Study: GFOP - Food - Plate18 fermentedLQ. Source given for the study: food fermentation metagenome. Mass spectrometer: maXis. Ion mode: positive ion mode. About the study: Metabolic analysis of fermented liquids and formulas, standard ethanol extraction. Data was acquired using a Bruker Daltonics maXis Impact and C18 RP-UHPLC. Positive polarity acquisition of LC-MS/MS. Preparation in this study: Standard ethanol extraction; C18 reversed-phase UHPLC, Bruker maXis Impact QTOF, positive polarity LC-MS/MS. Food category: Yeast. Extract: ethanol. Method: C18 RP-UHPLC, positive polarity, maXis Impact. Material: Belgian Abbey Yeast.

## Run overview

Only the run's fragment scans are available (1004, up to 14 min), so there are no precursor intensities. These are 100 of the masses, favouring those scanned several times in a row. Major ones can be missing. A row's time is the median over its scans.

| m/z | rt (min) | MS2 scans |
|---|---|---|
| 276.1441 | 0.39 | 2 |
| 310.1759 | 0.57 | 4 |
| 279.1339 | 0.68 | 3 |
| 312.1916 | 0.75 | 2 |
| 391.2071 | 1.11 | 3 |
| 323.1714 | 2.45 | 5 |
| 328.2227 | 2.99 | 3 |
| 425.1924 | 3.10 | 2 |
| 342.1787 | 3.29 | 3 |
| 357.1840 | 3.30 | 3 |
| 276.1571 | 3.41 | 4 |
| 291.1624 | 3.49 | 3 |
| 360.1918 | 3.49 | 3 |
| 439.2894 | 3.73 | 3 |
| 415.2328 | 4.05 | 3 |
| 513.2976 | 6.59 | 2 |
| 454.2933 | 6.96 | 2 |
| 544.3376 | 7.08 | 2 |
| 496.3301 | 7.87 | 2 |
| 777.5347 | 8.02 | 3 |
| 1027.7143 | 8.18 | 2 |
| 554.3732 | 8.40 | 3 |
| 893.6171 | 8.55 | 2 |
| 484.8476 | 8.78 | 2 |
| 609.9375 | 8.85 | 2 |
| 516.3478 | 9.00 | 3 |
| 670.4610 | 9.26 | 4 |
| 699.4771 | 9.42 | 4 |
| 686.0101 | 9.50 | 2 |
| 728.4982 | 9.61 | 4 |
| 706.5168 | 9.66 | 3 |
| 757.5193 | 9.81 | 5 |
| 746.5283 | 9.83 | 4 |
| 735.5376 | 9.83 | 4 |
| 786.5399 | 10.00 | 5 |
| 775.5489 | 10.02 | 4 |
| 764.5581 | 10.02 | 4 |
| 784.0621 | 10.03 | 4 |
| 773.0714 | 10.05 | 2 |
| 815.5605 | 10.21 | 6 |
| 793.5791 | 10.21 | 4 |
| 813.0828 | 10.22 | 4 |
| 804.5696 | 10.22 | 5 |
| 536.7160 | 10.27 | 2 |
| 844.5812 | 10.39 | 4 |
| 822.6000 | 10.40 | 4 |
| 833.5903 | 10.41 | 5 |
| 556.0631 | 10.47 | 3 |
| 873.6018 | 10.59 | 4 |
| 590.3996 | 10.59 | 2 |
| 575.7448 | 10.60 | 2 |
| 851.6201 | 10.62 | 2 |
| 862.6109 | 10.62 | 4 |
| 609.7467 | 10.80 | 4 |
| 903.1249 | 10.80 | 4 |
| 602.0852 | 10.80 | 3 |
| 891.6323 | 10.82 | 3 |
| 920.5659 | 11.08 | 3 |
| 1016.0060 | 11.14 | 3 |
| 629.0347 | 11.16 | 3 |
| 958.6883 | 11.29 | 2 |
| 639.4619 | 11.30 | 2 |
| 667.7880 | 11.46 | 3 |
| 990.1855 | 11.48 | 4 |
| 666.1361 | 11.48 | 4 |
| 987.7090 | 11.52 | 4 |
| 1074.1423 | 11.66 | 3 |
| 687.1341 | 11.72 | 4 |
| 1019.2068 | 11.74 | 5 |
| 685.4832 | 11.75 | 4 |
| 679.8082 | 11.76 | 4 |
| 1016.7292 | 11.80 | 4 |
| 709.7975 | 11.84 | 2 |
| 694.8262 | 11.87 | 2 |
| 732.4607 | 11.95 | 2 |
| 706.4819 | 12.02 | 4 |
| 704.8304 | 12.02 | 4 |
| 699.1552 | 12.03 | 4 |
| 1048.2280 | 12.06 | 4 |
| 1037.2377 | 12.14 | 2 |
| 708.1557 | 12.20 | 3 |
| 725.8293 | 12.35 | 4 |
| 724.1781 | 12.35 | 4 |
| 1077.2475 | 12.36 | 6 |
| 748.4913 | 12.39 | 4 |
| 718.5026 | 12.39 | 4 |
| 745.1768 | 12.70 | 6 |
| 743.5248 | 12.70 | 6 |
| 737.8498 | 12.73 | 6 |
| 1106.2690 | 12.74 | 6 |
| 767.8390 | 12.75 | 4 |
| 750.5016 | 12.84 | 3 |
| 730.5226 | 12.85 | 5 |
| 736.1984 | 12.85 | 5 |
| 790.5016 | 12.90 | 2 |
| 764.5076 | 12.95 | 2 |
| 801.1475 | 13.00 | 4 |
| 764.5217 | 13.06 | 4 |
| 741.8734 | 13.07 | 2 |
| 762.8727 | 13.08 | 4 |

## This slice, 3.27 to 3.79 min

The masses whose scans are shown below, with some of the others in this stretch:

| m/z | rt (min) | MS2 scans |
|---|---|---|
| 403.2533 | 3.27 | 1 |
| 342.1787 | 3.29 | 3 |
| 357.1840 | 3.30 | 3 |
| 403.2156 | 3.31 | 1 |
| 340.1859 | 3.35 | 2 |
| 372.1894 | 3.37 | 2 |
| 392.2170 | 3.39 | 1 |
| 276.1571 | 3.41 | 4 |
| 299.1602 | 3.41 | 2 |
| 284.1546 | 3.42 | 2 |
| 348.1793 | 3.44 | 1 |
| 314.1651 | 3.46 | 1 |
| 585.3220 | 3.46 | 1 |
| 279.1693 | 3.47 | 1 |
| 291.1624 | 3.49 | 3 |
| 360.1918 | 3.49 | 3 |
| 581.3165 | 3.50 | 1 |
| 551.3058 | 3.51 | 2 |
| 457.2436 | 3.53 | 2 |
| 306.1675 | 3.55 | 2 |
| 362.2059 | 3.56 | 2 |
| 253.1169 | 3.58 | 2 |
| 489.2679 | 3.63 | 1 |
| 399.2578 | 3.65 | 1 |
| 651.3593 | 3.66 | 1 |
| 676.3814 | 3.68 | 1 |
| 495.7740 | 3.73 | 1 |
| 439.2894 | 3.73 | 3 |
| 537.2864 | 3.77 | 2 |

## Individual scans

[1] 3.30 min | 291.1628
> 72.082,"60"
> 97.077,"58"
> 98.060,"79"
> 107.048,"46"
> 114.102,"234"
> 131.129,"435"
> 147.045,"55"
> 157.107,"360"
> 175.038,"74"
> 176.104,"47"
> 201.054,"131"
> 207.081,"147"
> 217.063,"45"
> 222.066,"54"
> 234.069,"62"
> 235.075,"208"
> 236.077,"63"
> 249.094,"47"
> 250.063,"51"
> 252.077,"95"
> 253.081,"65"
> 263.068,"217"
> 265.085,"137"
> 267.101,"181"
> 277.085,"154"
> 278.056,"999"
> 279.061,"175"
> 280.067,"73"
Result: By mass alone: 131.129 C5H15N4+, 114.102 C5H12N3+, 97.077 C5H9N2+.

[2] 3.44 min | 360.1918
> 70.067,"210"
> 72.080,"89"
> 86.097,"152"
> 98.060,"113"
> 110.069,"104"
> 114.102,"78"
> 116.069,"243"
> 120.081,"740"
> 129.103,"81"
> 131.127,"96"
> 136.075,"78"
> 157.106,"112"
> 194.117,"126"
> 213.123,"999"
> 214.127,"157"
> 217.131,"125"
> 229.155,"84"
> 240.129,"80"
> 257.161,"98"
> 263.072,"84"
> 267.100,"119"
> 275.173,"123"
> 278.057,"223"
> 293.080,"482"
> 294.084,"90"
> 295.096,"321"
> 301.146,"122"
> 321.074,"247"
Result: Likely Phe-Pro-Pro, NC(Cc1ccccc1)C(=O)N1CCCC1C(=O)N1CCCC1C(=O)O or a close isomer (C19H25N3O4, [M+H]+).

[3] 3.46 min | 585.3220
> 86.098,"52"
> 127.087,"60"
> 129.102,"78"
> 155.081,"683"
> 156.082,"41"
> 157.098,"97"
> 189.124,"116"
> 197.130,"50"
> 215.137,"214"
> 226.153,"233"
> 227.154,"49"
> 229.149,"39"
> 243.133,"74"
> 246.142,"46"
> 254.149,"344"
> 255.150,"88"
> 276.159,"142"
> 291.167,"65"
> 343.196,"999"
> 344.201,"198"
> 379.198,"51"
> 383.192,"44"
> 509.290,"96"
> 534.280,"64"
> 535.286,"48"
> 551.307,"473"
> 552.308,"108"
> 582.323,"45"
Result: By mass alone: 157.098 C7H13N2O2+, 129.102 C6H13N2O+, 127.087 C6H11N2O+.

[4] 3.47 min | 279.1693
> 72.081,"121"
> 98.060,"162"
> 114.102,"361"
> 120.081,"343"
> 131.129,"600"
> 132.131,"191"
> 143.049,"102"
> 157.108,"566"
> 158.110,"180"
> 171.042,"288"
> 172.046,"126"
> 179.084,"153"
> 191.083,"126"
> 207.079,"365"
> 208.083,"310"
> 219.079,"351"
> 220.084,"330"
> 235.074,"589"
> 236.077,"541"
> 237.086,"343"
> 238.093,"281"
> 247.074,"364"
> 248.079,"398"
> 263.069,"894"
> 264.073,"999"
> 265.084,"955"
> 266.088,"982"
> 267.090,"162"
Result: By mass alone: 131.129 C5H15N4+, 120.081 C8H10N+, 114.102 C5H12N3+, 98.060 C5H8NO+, 72.081 C4H10N+. Commonly read as 120.081 (phenylalanine immonium), though other structures fit.

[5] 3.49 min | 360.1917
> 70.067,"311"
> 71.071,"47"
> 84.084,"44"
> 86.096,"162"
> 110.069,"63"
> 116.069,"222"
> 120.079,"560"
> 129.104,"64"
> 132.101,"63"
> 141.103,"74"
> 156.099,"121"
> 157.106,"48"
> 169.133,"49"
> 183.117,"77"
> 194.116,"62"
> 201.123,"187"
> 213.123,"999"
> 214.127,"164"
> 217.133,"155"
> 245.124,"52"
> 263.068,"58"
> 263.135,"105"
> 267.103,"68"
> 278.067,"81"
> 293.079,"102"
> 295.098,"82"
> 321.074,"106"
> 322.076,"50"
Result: Likely Phe-Pro-Pro, NC(Cc1ccccc1)C(=O)N1CCCC1C(=O)N1CCCC1C(=O)O or a close isomer (C19H25N3O4, [M+H]+).

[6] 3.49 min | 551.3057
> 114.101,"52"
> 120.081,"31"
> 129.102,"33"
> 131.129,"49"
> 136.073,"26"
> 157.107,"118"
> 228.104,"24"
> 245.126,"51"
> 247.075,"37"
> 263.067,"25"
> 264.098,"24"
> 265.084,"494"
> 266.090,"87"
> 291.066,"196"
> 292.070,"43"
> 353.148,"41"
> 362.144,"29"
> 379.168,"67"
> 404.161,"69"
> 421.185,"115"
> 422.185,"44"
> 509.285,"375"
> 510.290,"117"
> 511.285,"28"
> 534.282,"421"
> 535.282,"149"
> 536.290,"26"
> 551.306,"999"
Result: [M+H]+ of C28H38N8O4; best candidate, uncertain: Hordatine A, NC(N)=NCCCCNC(=O)C=Cc1ccc2c(c1)C(C(=O)NCCCCN=C(N)N)C(c1ccc(O)cc1)O2. (p = 0.66).
Ranked candidates for C28H38N8O4 [M+H]+: Hordatine A, NC(N)=NCCCCNC(=O)C=Cc1ccc2c(c1)C(C(=O)NCCCCN=C(N)N)C(c1ccc(O)cc1)O2 (66%) | NNC=NCCCCNC(=O)C=Cc1ccc2c(c1)C(C(=O)NCCCCN=CNN)C(c1ccc(O)cc1)O2 (4%) | not listed (30%)
Annotated peaks: 120.081 C8H10N+ | 129.102 C6H13N2O+ | 131.129 C5H15N4+ | 247.075 C17H11O2+ | 263.067 C13H7N6O+ | 264.098 C12H14N3O4+ | 265.084 C13H9N6O+ | 379.168 C25H21N3O+• | 404.161 C23H22N3O4+ | 421.185 C21H23N7O3+• | 509.285 C27H37N6O4+ | 534.282 C28H36N7O4+ | 551.306 C28H39N8O4+ precursor

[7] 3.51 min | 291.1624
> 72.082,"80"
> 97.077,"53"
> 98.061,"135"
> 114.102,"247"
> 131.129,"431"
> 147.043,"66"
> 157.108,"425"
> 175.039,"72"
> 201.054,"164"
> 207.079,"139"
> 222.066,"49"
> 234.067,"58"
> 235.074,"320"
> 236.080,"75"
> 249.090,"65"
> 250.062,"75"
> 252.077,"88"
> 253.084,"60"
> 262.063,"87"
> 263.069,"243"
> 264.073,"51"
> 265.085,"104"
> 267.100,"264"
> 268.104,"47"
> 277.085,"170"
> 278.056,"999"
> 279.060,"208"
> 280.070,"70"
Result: By mass alone: 131.129 C5H15N4+, 114.102 C5H12N3+, 97.077 C5H9N2+.

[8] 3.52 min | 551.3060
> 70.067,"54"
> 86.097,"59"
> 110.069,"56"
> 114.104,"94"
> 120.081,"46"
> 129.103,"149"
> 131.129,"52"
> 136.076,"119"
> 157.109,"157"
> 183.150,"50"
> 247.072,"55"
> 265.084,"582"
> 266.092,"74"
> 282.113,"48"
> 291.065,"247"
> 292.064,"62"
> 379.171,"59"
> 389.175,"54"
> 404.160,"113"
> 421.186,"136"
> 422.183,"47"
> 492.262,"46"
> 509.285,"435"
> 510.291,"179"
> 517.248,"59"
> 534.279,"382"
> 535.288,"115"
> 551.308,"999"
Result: [M+H]+ of C28H38N8O4; best candidate, uncertain: Hordatine A, NC(N)=NCCCCNC(=O)C=Cc1ccc2c(c1)C(C(=O)NCCCCN=C(N)N)C(c1ccc(O)cc1)O2. (p = 0.65).
Ranked candidates for C28H38N8O4 [M+H]+: Hordatine A, NC(N)=NCCCCNC(=O)C=Cc1ccc2c(c1)C(C(=O)NCCCCN=C(N)N)C(c1ccc(O)cc1)O2 (65%) | NNC=NCCCCNC(=O)C=Cc1ccc2c(c1)C(C(=O)NCCCCN=CNN)C(c1ccc(O)cc1)O2 (4%) | not listed (31%)
Annotated peaks: 86.097 C5H12N+ | 120.081 C8H10N+ | 129.103 C6H13N2O+ | 131.129 C5H15N4+ | 136.076 C8H10NO+ | 157.109 C6H13N4O+ | 265.084 C13H9N6O+ | 266.092 C15H12N3O2+ | 282.113 C17H16NO3+ | 291.065 C18H11O4+ | 404.160 C23H22N3O4+ | 421.186 C23H25N4O4+ | 422.183 C22H24N5O4+ | 492.262 C27H34N5O4+ | 551.308 C28H39N8O4+ precursor

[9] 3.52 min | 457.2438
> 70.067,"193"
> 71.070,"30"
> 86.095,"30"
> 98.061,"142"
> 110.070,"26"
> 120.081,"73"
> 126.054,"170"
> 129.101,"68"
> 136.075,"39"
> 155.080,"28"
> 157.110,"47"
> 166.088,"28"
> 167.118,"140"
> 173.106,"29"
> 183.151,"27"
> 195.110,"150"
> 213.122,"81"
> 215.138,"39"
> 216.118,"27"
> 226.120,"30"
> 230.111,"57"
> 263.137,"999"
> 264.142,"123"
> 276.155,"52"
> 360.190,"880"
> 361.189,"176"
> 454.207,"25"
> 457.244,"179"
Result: Likely formula C24H32N4O5 ([M+H]+, ion C24H33N4O5+).

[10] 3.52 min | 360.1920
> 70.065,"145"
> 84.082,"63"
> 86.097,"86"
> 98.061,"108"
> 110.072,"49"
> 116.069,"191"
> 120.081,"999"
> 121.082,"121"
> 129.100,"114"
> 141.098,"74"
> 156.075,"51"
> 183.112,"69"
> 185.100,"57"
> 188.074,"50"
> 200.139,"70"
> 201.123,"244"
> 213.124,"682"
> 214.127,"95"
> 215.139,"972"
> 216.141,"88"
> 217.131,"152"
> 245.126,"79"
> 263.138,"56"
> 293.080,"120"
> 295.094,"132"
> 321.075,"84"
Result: Likely Phe-Pro-Pro, NC(Cc1ccccc1)C(=O)N1CCCC1C(=O)N1CCCC1C(=O)O or a close isomer (C19H25N3O4, [M+H]+). A better scan would help confirm this. (p = 0.73).
Annotated peaks: 70.065 C4H8N+ | 84.082 C5H10N+ | 86.097 C5H12N+ | 98.061 C5H8NO+ | 110.072 C5H8N3+ | 120.081 C8H10N+ | 183.112 C9H15N2O2+ | 200.139 C9H18N3O2+ | 201.123 C9H17N2O3+ | 213.124 C10H17N2O3+ | 215.139 C10H19N2O3+ | 263.138 C14H19N2O3+

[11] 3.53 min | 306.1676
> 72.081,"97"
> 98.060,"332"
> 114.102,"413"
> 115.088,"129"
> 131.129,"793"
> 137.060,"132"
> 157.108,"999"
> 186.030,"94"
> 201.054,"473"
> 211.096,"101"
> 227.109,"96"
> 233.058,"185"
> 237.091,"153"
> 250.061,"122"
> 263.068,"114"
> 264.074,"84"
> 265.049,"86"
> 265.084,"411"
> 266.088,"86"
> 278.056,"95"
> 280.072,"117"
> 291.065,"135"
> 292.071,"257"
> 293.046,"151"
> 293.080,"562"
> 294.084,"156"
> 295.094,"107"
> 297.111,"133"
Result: By mass alone: 131.129 C5H15N4+, 114.102 C5H12N3+, 98.060 C5H8NO+, 72.081 C4H10N+.

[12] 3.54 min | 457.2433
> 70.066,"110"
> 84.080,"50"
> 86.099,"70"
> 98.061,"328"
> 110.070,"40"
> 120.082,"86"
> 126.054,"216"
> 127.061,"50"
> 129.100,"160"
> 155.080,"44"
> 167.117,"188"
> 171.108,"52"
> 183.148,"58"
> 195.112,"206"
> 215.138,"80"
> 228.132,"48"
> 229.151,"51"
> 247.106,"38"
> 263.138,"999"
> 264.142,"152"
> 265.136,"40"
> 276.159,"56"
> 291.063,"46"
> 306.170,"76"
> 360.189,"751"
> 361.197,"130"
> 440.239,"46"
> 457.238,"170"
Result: Likely formula C24H32N4O5 ([M+H]+, ion C24H33N4O5+).

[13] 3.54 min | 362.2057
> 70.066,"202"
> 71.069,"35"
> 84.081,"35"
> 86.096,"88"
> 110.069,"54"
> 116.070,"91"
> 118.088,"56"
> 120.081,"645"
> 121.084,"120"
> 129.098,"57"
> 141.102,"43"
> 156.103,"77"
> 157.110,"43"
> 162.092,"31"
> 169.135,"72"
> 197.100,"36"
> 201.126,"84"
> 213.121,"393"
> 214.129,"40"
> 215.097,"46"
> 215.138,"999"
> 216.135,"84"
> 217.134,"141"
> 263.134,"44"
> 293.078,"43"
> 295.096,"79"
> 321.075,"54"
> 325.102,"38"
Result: By mass alone: 120.081 C8H10N+, 116.070 C5H10NO2+, 86.096 C5H12N+. Commonly read as 120.081 (phenylalanine immonium), though other structures fit.

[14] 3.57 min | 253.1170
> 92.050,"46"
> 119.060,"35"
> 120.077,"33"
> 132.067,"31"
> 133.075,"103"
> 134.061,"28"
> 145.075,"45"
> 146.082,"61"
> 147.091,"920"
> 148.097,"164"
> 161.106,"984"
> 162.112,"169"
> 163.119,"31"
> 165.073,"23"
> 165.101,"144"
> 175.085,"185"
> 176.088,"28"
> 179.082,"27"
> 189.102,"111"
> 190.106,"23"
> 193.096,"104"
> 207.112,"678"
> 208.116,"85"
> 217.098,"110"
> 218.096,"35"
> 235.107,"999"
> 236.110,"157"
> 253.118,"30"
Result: Ion formula probably C12H17N2O4+. The call may need more than this one scan.

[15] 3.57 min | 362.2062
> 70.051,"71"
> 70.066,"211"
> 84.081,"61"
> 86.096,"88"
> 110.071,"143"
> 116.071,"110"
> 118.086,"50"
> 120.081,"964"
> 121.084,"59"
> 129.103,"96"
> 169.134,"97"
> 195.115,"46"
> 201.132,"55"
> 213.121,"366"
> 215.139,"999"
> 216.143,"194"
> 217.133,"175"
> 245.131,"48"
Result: By mass alone: 169.134 C9H17N2O+, 129.103 C6H13N2O+, 120.081 C8H10N+, 118.086 C5H12NO2+, 116.071 C5H10NO2+, 110.071 C5H8N3+, 84.081 C5H10N+, 70.066 C4H8N+. Commonly read as 120.081 (phenylalanine immonium), 70.066 (proline immonium), though other structures fit.

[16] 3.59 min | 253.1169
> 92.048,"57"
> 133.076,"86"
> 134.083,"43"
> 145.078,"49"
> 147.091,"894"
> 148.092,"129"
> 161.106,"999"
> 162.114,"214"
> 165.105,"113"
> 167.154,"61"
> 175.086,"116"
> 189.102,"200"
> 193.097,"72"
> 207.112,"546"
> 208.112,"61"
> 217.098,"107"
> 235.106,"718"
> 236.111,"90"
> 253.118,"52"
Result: Mass differences fit H2O to 235.106, CH2O2 to 207.112. By mass alone: 133.076 C8H9N2+.

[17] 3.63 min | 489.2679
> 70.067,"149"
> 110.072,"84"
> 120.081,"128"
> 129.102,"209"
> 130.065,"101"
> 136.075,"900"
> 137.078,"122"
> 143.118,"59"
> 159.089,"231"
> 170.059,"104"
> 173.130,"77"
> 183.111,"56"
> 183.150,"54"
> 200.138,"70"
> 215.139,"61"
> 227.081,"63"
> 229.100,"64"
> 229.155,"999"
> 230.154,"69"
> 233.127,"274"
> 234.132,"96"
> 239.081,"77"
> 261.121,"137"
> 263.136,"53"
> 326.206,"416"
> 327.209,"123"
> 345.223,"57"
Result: Tentatively CC(C)CC(N)C(=O)N1CCCC1C(=O)NC(Cc1ccc(O)cc1)C(=O)N1CCCC1C(=O)O or a related isomer (C25H36N4O6, [M+H]+). (p = 0.51). Likely class: Polypeptides.
Annotated peaks: 110.072 C5H8N3+ | 120.081 C8H10N+ | 129.102 C6H13N2O+ | 130.065 C9H8N+ | 136.075 C8H10NO+ | 143.118 C7H15N2O+ | 170.059 C9H6N4+• | 183.150 C10H19N2O+ | 215.139 C10H19N2O3+ | 227.081 C13H11N2O2+ | 229.155 C11H21N2O3+ | 230.154 C15H20NO+ | 239.081 C14H11N2O2+ | 263.136 C9H19N4O5+ | 326.206 C16H28N3O4+

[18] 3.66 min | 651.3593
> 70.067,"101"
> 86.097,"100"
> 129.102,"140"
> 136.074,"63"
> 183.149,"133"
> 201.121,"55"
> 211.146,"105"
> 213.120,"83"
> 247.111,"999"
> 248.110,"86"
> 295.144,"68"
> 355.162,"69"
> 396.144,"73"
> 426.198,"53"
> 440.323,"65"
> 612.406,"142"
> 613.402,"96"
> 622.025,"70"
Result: By mass alone: 129.102 C6H13N2O+, 86.097 C5H12N+.

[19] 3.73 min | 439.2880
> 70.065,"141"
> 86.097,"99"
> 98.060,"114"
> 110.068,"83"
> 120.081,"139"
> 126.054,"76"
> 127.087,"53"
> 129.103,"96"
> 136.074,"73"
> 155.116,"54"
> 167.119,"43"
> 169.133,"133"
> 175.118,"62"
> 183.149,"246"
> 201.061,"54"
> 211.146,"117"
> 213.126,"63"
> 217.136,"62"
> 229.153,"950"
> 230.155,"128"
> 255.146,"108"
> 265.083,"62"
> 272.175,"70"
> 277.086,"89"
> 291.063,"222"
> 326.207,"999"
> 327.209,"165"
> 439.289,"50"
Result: By mass alone: 127.087 C6H11N2O+, 120.081 C8H10N+, 98.060 C5H8NO+, 86.097 C5H12N+, 70.065 C4H8N+.

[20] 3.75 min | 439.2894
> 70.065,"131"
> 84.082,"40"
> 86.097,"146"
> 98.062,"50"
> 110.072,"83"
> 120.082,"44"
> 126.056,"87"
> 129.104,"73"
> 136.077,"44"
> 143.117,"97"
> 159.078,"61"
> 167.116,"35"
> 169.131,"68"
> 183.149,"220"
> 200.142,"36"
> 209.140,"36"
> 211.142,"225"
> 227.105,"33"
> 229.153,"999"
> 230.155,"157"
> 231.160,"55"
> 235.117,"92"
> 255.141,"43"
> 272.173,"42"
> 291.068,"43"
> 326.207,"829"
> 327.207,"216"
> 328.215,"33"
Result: Likely formula C22H38N4O5 ([M+H]+, ion C22H39N4O5+).

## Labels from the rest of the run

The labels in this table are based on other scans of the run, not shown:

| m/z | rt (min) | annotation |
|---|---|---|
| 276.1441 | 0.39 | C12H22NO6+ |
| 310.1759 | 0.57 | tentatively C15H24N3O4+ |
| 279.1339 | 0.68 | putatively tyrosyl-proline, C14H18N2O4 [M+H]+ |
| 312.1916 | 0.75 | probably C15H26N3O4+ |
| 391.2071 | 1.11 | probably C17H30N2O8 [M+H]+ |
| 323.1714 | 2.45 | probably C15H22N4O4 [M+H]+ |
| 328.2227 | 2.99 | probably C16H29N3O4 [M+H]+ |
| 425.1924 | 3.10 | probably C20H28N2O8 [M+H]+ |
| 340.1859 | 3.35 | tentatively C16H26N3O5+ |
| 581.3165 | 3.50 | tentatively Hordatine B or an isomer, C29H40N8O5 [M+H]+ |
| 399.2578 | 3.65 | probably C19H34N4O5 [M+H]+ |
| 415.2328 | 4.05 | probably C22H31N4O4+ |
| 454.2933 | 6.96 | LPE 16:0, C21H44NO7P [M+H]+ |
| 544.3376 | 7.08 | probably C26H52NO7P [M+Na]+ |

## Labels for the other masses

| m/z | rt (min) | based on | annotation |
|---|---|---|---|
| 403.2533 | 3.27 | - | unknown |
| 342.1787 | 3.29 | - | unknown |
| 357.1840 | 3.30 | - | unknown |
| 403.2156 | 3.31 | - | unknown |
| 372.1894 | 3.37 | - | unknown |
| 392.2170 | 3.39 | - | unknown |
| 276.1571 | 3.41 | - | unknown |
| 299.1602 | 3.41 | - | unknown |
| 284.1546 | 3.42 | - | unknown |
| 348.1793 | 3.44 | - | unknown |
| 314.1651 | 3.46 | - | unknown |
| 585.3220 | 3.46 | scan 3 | unknown |
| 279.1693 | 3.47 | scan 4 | unknown |
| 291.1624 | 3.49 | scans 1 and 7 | unknown |
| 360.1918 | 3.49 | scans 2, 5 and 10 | likely Phe-Pro-Pro or an isomer, C19H25N3O4 [M+H]+ |
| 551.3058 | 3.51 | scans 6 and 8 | tentatively Hordatine A, C28H38N8O4 [M+H]+ |
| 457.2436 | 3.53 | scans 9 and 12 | probably C24H32N4O5 [M+H]+ |
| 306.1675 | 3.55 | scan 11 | unknown |
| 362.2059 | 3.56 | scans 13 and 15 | unknown |
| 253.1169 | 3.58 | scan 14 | tentatively C12H17N2O4+ |
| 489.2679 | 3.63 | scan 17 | tentatively CC(C)CC(N)C(=O)N1CCCC1C(=O)NC(Cc1ccc(O)cc1)C(=O)N1CCCC1C(=O)O or an isomer, C25H36N4O6 [M+H]+ |
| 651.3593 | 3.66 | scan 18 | unknown |
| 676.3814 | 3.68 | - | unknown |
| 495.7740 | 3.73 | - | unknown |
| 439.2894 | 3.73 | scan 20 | probably C22H38N4O5 [M+H]+ |
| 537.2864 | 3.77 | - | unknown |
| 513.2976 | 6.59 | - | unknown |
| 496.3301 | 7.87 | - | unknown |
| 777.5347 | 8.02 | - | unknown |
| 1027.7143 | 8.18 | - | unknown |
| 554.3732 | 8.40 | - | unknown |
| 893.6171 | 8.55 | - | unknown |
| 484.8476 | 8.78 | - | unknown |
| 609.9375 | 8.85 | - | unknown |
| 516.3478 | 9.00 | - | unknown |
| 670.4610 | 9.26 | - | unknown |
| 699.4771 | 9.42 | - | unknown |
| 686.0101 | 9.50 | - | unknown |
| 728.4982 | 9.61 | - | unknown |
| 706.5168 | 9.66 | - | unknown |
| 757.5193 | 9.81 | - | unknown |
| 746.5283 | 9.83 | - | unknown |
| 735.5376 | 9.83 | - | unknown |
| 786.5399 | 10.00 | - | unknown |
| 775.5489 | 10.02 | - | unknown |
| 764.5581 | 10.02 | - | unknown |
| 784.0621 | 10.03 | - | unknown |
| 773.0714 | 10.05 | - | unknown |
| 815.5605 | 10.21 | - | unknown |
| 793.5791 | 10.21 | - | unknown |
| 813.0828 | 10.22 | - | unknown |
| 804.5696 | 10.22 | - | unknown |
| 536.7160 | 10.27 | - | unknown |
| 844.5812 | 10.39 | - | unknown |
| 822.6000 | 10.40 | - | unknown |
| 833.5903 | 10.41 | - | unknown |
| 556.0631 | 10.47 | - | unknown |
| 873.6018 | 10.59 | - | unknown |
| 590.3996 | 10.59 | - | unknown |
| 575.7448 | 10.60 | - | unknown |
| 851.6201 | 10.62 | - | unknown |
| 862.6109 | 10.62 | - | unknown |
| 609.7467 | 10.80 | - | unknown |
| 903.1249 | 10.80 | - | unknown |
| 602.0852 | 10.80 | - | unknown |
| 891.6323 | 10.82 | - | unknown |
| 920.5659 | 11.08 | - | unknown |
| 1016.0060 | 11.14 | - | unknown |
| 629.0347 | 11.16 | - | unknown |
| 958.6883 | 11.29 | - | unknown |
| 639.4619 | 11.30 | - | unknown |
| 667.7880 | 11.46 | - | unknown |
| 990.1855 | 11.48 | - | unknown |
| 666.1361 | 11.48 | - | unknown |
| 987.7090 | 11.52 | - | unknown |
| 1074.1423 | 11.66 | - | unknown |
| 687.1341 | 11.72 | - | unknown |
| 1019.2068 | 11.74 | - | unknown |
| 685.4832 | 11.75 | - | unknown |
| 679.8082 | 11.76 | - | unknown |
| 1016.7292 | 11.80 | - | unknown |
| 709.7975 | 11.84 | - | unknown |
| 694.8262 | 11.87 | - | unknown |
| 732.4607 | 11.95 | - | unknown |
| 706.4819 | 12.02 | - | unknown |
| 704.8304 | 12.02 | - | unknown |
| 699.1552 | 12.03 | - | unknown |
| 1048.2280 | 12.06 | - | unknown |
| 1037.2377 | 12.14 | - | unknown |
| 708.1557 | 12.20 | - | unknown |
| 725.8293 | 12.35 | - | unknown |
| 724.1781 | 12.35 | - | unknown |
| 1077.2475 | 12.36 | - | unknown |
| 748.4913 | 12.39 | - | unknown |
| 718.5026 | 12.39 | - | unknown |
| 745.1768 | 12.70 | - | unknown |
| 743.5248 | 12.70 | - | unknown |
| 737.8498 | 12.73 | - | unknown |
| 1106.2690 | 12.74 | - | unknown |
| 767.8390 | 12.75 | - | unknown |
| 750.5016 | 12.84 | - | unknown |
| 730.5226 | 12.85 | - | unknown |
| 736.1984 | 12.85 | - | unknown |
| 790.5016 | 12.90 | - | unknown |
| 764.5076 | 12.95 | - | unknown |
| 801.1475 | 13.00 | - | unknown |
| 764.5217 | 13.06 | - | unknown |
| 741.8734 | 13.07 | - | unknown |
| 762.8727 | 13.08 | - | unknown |